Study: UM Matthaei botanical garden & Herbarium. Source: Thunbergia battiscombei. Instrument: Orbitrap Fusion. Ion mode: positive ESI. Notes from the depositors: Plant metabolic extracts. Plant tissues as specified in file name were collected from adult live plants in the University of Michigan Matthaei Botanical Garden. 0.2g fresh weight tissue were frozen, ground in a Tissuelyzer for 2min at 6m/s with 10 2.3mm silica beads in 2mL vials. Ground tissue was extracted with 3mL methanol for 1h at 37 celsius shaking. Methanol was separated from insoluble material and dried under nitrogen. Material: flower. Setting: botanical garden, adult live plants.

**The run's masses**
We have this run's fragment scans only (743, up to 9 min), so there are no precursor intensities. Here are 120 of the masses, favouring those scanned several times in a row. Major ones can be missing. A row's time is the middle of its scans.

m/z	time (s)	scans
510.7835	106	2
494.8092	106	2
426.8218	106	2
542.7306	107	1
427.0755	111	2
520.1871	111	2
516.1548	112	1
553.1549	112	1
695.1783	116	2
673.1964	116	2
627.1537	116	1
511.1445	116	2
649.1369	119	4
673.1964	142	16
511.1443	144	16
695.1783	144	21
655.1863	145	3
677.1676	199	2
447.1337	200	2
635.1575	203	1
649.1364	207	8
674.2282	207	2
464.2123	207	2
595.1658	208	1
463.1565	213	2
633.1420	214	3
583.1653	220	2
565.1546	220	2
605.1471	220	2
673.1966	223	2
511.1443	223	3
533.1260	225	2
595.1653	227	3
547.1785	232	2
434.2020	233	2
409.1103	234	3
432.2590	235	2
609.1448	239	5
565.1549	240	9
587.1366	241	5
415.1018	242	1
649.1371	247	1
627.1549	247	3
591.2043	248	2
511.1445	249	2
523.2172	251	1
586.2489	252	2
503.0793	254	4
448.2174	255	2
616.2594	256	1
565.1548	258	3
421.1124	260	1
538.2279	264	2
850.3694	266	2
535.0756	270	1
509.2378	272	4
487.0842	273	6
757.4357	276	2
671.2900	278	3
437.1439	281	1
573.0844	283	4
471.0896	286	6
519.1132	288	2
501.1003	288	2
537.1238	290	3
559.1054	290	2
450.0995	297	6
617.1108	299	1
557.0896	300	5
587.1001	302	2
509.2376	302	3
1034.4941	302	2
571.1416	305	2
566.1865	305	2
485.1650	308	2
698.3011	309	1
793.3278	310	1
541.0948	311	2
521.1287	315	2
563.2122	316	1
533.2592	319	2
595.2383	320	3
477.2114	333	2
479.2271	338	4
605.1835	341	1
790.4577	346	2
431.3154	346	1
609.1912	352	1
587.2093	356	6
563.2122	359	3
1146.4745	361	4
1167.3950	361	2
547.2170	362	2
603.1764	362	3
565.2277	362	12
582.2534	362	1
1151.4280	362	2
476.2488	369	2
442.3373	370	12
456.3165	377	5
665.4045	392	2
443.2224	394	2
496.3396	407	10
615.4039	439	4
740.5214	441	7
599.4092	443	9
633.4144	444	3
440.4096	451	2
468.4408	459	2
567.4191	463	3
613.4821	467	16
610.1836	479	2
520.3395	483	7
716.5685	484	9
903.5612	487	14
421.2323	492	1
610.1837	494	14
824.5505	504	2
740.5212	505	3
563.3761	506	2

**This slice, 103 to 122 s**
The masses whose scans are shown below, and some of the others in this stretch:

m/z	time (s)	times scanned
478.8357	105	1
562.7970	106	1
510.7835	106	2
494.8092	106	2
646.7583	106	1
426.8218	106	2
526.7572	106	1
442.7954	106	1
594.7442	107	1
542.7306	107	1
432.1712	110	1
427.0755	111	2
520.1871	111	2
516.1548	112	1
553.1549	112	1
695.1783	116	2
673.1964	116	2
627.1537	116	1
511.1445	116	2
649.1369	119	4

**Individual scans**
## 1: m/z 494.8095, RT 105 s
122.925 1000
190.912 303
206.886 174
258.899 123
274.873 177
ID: Reads as inorganic or metal-containing ion. Confidence 0.80.

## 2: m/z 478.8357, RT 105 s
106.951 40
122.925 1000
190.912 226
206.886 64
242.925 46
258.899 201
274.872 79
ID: Reads as inorganic or metal-containing ion. Confidence 0.80.

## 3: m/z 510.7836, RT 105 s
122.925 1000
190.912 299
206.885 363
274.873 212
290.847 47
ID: Reads as inorganic or metal-containing ion. Confidence 0.80.

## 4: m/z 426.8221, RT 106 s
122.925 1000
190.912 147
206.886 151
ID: Reads as inorganic or metal-containing ion. Confidence 0.80.

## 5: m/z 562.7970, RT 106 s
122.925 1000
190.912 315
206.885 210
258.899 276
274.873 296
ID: Reads as inorganic or metal-containing ion. Confidence 0.80.

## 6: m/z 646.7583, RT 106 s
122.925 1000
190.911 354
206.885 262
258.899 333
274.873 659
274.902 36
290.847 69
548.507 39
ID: Reads as inorganic or metal-containing ion. Confidence 0.80.

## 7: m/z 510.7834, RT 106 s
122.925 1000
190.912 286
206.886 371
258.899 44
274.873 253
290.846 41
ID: Reads as inorganic or metal-containing ion. Confidence 0.80.

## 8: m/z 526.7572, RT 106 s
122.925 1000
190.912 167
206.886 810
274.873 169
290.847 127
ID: Reads as inorganic or metal-containing ion. Confidence 0.80.

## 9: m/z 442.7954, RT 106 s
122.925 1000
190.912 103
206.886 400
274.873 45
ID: Reads as inorganic or metal-containing ion. Confidence 0.80.

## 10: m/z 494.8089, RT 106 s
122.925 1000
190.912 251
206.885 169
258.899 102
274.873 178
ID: Reads as inorganic or metal-containing ion. Confidence 0.80.

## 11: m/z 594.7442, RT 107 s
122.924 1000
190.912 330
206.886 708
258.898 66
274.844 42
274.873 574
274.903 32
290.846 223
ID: Reads as inorganic or metal-containing ion. Confidence 0.80.

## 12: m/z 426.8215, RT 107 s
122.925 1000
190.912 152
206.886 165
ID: Reads as inorganic or metal-containing ion. Confidence 0.80.

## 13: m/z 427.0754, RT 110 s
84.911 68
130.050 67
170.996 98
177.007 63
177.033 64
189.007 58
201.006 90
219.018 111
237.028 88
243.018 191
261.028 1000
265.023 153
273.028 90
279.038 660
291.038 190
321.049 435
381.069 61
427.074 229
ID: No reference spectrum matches. No formula scored well. Precursor loses C6H10O5 to 265.023. Small ions: 130.050 C5H8NO3+.

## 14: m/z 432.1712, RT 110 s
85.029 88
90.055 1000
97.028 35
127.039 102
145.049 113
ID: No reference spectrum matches. Formula candidates: C15H30NO13+, score 0.83. Under C15H30NO13+: assigned ions: 145.049 C6H9O4+, 127.039 C6H7O3+, 85.029 C4H5O2+.

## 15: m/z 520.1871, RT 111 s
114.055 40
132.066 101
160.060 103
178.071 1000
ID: Ion formula probably C18H34NO16+. Confidence 0.85.
Peaks: 132.066 C5H10NO3+; 160.060 C6H10NO4+; 178.071 C6H12NO5+

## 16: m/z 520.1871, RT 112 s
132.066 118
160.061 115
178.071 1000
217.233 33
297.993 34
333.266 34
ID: Ion formula probably C18H34NO16+. Confidence 0.85.
Peaks: 132.066 C5H10NO3+; 160.061 C6H10NO4+; 178.071 C6H12NO5+

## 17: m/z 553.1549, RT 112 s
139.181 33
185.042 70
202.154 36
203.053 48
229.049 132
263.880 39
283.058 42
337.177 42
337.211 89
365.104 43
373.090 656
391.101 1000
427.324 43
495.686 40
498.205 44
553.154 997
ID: Ion formula probably C25H29O14+. This scan alone may not settle the call. Confidence 0.70.
Peaks: 229.049 C13H9O4+; 391.101 C19H19O9+; 553.154 precursor
Possible structures for C25H28O14 [M+H]+ (probability): 6-Hydroxymyricetin 3,6,3',5'-tetramethyl ether 7-glucoside, COc1cc(-c2oc3cc(OC4OC(CO)C(O)C(O)C4O)c(OC)c(O)c3c(=O)c2OC)cc(OC)c1O: 0.12; COc1cc(OC2OC(CO)C(O)C(O)C2O)c2c(c1)OC1C(O)Oc3cc(OC)c(OC)cc3C1(O)C2=O: 0.09; other: 0.79

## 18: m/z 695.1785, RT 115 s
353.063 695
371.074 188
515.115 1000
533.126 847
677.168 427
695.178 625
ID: Ion formula probably C29H36NaO18+. Confidence 0.60.
Peaks: 353.063 C17H14NaO7+; 371.074 C17H16NaO8+; 515.115 C23H24NaO12+; 533.126 C23H26NaO13+; 677.168 C29H34NaO17+; 695.178 precursor

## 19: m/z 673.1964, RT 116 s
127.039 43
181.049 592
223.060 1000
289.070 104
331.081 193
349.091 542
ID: Ion formula C29H37O18+; adduct and structure open. Confidence 0.99.
Peaks: 127.039 C6H7O3+; 181.049 C9H9O4+; 223.060 C11H11O5+; 289.070 C15H13O6+; 331.081 C17H15O7+; 349.091 C17H17O8+

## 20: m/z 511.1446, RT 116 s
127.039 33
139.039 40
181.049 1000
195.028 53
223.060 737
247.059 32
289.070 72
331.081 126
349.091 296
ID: Ion formula C23H27O13+; adduct and structure open. Confidence 1.00.
Peaks: 181.049 C9H9O4+; 195.028 C9H7O5+; 223.060 C11H11O5+; 289.070 C15H13O6+; 331.081 C17H15O7+; 349.091 C17H17O8+

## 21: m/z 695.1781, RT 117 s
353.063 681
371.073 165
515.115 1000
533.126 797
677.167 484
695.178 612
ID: Ion formula probably C29H36NaO18+. Confidence 0.60.
Peaks: 353.063 C17H14NaO7+; 371.073 C17H16NaO8+; 515.115 C23H24NaO12+; 533.126 C23H26NaO13+; 677.167 C29H34NaO17+; 695.178 precursor

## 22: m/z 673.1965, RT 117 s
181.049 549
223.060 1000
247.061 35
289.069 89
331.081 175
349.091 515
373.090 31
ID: Likely formula C29H36O18 ([M+H]+, ion C29H37O18+). Confidence 0.97.
Peaks: 181.049 C9H9O4+; 223.060 C11H11O5+; 331.081 C17H15O7+; 349.091 C17H17O8+

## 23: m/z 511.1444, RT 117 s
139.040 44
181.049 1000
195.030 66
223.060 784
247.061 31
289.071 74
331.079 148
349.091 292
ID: Likely formula C23H26O13 ([M+H]+, ion C23H27O13+). Confidence 0.99.
Peaks: 139.040 C7H7O3+; 181.049 C9H9O4+; 195.030 C9H7O5+; 223.060 C11H11O5+; 289.071 C15H13O6+; 349.091 C17H17O8+
Possible structures for C23H26O13 [M+H]+ (probability): COc1cc(C(=O)C(=Cc2c(O)cc(O)cc2O)OC2OC(CO)C(O)C(O)C2O)cc(OC)c1O: 0.10; other: 0.90

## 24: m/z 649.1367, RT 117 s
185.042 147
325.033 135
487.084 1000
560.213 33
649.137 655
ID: Tentatively q-Gal-glu, O=c1c(OC2OC(CO)C(O)C(O)C2O)c(-c2ccc(O)c(O)c2)oc2cc(OC3OC(CO)C(O)C(O)C3O)cc(O)c12 or a related isomer (C27H30O17, [M+Na]+). Confidence 0.52.
Peaks: 185.042 C6H10NaO5+; 487.084 C21H20NaO12+; 649.137 precursor

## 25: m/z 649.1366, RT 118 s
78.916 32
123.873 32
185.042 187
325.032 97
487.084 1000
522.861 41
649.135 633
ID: Tentatively q-Gal-glu, O=c1c(OC2OC(CO)C(O)C(O)C2O)c(-c2ccc(O)c(O)c2)oc2cc(OC3OC(CO)C(O)C(O)C3O)cc(O)c12 or a related isomer (C27H30O17, [M+Na]+). Confidence 0.52. Class: Flavonoids.
Peaks: 185.042 C6H10NaO5+; 325.032 C15H10NaO7+; 487.084 C21H20NaO12+; 649.135 precursor

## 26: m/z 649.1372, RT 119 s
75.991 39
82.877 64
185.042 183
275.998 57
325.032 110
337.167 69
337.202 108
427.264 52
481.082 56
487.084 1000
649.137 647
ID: Likely formula C27H30O17 ([M+Na]+, ion C27H30NaO17+). Confidence 0.97. Class: Flavonoids.
Peaks: 185.042 C6H10NaO5+; 325.032 C15H10NaO7+; 481.082 C17H21O16+; 487.084 C21H20NaO12+; 649.137 precursor
Possible structures for C27H30O17 [M+Na]+ (probability): q-Gal-glu, O=c1c(OC2OC(CO)C(O)C(O)C2O)c(-c2ccc(O)c(O)c2)oc2cc(OC3OC(CO)C(O)C(O)C3O)cc(O)c12: 0.10; Quercetin 7,4'-diglucoside, O=c1c(O)c(-c2ccc(OC3OC(CO)C(O)C(O)C3O)c(O)c2)oc2cc(OC3OC(CO)C(O)C(O)C3O)cc(O)c12: 0.04; Linocinamarin, O=c1c(OC2OC(CO)C(O)C(O)C2O)c(-c2ccc(O)cc2)oc2c(OC3OC(CO)C(O)C(O)C3O)c(O)cc(O)c12: 0.04; Quercetin-3,4'-O-di-beta-glucoside, O=c1c(OC2OC(CO)C(O)C(O)C2O)c(-c2ccc(OC3OC(CO)C(O)C(O)C3O)c(O)c2)oc2cc(O)cc(O)c12: 0.03; other: 0.79

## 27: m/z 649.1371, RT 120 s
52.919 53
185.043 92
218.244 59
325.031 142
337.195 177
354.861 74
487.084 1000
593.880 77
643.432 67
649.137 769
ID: Likely formula C27H30O17 ([M+Na]+, ion C27H30NaO17+). Confidence 0.96.
Peaks: 185.043 C6H10NaO5+; 325.031 C15H10NaO7+; 487.084 C21H20NaO12+; 649.137 precursor
Possible structures for C27H30O17 [M+Na]+ (probability): q-Gal-glu, O=c1c(OC2OC(CO)C(O)C(O)C2O)c(-c2ccc(O)c(O)c2)oc2cc(OC3OC(CO)C(O)C(O)C3O)cc(O)c12: 0.10; Quercetin 7,4'-diglucoside, O=c1c(O)c(-c2ccc(OC3OC(CO)C(O)C(O)C3O)c(O)c2)oc2cc(OC3OC(CO)C(O)C(O)C3O)cc(O)c12: 0.04; Linocinamarin, O=c1c(OC2OC(CO)C(O)C(O)C2O)c(-c2ccc(O)cc2)oc2c(OC3OC(CO)C(O)C(O)C3O)c(O)cc(O)c12: 0.04; Quercetin-3,4'-O-di-beta-glucoside, O=c1c(OC2OC(CO)C(O)C(O)C2O)c(-c2ccc(OC3OC(CO)C(O)C(O)C3O)c(O)c2)oc2cc(O)cc(O)c12: 0.03; other: 0.79

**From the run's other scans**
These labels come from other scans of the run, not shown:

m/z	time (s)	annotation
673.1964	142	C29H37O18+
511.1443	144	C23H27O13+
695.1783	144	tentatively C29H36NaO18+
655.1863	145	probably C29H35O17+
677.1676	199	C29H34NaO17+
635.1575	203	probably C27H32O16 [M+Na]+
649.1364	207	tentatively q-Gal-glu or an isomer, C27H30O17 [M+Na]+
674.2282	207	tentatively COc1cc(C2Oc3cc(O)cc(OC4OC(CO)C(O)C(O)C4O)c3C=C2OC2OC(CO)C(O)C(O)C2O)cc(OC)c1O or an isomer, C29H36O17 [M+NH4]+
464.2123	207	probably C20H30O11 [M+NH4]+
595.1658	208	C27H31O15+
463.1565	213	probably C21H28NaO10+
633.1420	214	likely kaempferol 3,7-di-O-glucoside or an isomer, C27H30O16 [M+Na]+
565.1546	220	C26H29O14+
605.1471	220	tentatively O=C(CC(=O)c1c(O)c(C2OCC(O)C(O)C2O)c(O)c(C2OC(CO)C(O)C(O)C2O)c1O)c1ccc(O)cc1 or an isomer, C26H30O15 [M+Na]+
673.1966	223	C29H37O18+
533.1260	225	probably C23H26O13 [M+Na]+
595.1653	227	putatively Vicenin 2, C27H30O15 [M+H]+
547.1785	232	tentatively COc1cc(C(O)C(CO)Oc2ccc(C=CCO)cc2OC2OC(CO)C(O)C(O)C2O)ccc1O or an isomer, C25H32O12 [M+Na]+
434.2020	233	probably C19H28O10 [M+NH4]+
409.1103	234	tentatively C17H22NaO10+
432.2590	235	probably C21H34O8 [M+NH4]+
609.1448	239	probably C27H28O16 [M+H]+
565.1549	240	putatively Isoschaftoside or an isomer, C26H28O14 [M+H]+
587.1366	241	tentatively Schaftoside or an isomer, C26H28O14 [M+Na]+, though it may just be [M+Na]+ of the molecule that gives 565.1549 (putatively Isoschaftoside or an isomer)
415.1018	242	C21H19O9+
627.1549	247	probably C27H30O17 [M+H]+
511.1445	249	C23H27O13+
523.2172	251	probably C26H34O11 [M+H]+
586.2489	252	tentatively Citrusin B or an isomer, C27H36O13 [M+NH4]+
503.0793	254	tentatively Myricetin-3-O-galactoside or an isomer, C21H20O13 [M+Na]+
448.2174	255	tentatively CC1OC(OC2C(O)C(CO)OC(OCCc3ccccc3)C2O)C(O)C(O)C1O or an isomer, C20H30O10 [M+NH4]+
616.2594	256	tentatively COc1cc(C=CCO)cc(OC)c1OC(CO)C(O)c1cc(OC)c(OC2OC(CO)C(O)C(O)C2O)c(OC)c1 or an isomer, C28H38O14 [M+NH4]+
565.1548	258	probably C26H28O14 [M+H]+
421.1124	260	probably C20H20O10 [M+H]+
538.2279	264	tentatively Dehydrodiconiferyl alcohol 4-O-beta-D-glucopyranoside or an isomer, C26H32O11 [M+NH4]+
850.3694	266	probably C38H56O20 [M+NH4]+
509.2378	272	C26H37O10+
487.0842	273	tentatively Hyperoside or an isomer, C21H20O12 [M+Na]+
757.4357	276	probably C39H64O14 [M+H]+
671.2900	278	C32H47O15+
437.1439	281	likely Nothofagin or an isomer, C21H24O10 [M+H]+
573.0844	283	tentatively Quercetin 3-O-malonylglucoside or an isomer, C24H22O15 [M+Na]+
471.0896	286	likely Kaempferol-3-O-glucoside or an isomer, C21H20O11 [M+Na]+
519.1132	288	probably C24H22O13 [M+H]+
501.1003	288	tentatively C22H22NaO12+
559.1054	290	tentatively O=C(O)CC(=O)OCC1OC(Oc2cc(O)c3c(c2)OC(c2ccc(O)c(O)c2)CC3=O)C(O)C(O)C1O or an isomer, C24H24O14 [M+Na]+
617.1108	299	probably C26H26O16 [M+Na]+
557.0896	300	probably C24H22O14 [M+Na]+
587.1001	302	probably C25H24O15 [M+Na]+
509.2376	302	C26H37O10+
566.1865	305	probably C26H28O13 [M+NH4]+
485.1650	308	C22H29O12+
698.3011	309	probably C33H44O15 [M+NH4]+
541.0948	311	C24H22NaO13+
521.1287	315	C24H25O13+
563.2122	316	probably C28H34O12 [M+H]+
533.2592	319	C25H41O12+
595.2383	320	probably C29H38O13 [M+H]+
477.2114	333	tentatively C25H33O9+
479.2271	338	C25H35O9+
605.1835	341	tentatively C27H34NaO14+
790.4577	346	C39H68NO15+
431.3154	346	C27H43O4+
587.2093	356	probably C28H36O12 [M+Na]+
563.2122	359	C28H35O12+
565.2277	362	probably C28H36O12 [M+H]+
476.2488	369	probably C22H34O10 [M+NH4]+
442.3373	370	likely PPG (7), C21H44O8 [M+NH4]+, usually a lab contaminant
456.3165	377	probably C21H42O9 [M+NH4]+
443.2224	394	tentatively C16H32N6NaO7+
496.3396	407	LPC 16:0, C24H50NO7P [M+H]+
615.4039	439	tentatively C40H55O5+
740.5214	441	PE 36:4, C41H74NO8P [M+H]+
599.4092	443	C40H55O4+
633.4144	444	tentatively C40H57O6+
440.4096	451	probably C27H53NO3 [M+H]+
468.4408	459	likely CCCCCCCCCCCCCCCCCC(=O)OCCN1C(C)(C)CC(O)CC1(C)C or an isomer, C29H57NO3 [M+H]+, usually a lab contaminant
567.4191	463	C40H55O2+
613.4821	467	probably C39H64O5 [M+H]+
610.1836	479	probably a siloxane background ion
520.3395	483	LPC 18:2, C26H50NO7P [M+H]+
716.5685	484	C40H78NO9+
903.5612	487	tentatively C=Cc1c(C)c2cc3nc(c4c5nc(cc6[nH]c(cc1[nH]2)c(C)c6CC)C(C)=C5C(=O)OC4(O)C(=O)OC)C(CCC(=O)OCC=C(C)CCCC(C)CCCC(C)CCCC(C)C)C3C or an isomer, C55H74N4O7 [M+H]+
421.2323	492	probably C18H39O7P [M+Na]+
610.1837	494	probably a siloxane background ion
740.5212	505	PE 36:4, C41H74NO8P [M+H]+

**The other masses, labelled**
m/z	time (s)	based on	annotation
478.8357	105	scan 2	probably an inorganic or metal-containing ion
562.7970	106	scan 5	probably an inorganic or metal-containing ion
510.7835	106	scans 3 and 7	probably an inorganic or metal-containing ion
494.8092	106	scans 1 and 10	probably an inorganic or metal-containing ion
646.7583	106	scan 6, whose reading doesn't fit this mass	unlabelled
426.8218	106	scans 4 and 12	probably an inorganic or metal-containing ion
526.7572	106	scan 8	probably an inorganic or metal-containing ion
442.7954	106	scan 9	probably an inorganic or metal-containing ion
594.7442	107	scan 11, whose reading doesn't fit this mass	unlabelled
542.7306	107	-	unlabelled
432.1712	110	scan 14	unlabelled
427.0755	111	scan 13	unlabelled
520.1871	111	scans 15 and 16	tentatively C18H34NO16+
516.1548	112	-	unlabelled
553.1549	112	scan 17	tentatively C25H29O14+
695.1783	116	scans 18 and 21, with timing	probably [M+Na]+ of the molecule that gives 673.1964 (C29H36O18)
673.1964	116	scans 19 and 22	probably C29H36O18 [M+H]+
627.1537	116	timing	probably [M+H]+ of the molecule that gives 649.1369 (tentatively q-Gal-glu or an isomer)
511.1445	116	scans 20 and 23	probably C23H26O13 [M+H]+
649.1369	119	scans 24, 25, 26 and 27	tentatively q-Gal-glu or an isomer, C27H30O17 [M+Na]+
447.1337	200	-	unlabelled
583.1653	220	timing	probably [M+H]+ of the molecule that gives 605.1471 (C26H30O15)
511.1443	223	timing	probably [M+H]+ of the molecule that gives 533.1260 (C23H26O13)
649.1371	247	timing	probably [M+Na]+ of the molecule that gives 627.1549 (C27H30O17)
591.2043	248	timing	probably [M+Na]+ of the molecule that gives 586.2489 (tentatively Citrusin B or an isomer)
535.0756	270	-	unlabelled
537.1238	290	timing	probably [M+H]+ of the molecule that gives 559.1054 (C24H24O14)
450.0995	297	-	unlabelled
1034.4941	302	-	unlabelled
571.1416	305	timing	probably [M+Na]+ of the molecule that gives 566.1865 (C26H28O13)
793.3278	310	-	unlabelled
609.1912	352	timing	probably [M+2Na-H]+ of the molecule that gives 587.2093 (C28H36O12)
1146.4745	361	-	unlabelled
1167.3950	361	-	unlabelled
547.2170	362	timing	probably [M+H-H2O]+ of the molecule that gives 565.2277 (C28H36O12)
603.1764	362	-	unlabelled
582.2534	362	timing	probably [M+NH4]+ of the molecule that gives 565.2277 (C28H36O12)
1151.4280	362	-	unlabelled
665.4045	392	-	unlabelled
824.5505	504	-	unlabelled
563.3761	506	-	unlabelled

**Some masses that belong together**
- At 116 s, 2 masses probably come from one molecule, C29H36O18: 673.1964 [M+H]+ and 695.1783 [M+Na]+.
- At 119 s, 2 masses probably come from one molecule, tentatively q-Gal-glu or an isomer (C27H30O17): 649.1369 [M+Na]+ and 627.1537 [M+H]+.
- At 220 s, 2 masses probably come from one molecule, tentatively O=C(CC(=O)c1c(O)c(C2OCC(O)C(O)C2O)c(O)c(C2OC(CO)C(O)C(O)C2O)c1O)c1ccc(O)cc1 or an isomer (C26H30O15): 605.1471 [M+Na]+ and 583.1653 [M+H]+.
- At 225 s, 2 masses probably come from one molecule, C23H26O13: 533.1260 [M+Na]+ and 511.1443 [M+H]+.
- At 247 s, 2 masses probably come from one molecule, C27H30O17: 627.1549 [M+H]+ and 649.1371 [M+Na]+.
- At 252 s, 2 masses probably come from one molecule, tentatively Citrusin B or an isomer (C27H36O13): 586.2489 [M+NH4]+ and 591.2043 [M+Na]+.
- At 290 s, 2 masses probably come from one molecule, tentatively O=C(O)CC(=O)OCC1OC(Oc2cc(O)c3c(c2)OC(c2ccc(O)c(O)c2)CC3=O)C(O)C(O)C1O or an isomer (C24H24O14): 559.1054 [M+Na]+ and 537.1238 [M+H]+.
- At 305 s, 2 masses probably come from one molecule, C26H28O13: 566.1865 [M+NH4]+ and 571.1416 [M+Na]+.
- At 356 s, 2 masses probably come from one molecule, C28H36O12: 587.2093 [M+Na]+ and 609.1912 [M+2Na-H]+.
- At 362 s, 3 masses probably come from one molecule, C28H36O12: 565.2277 [M+H]+, 582.2534 [M+NH4]+ and 547.2170 [M+H-H2O]+.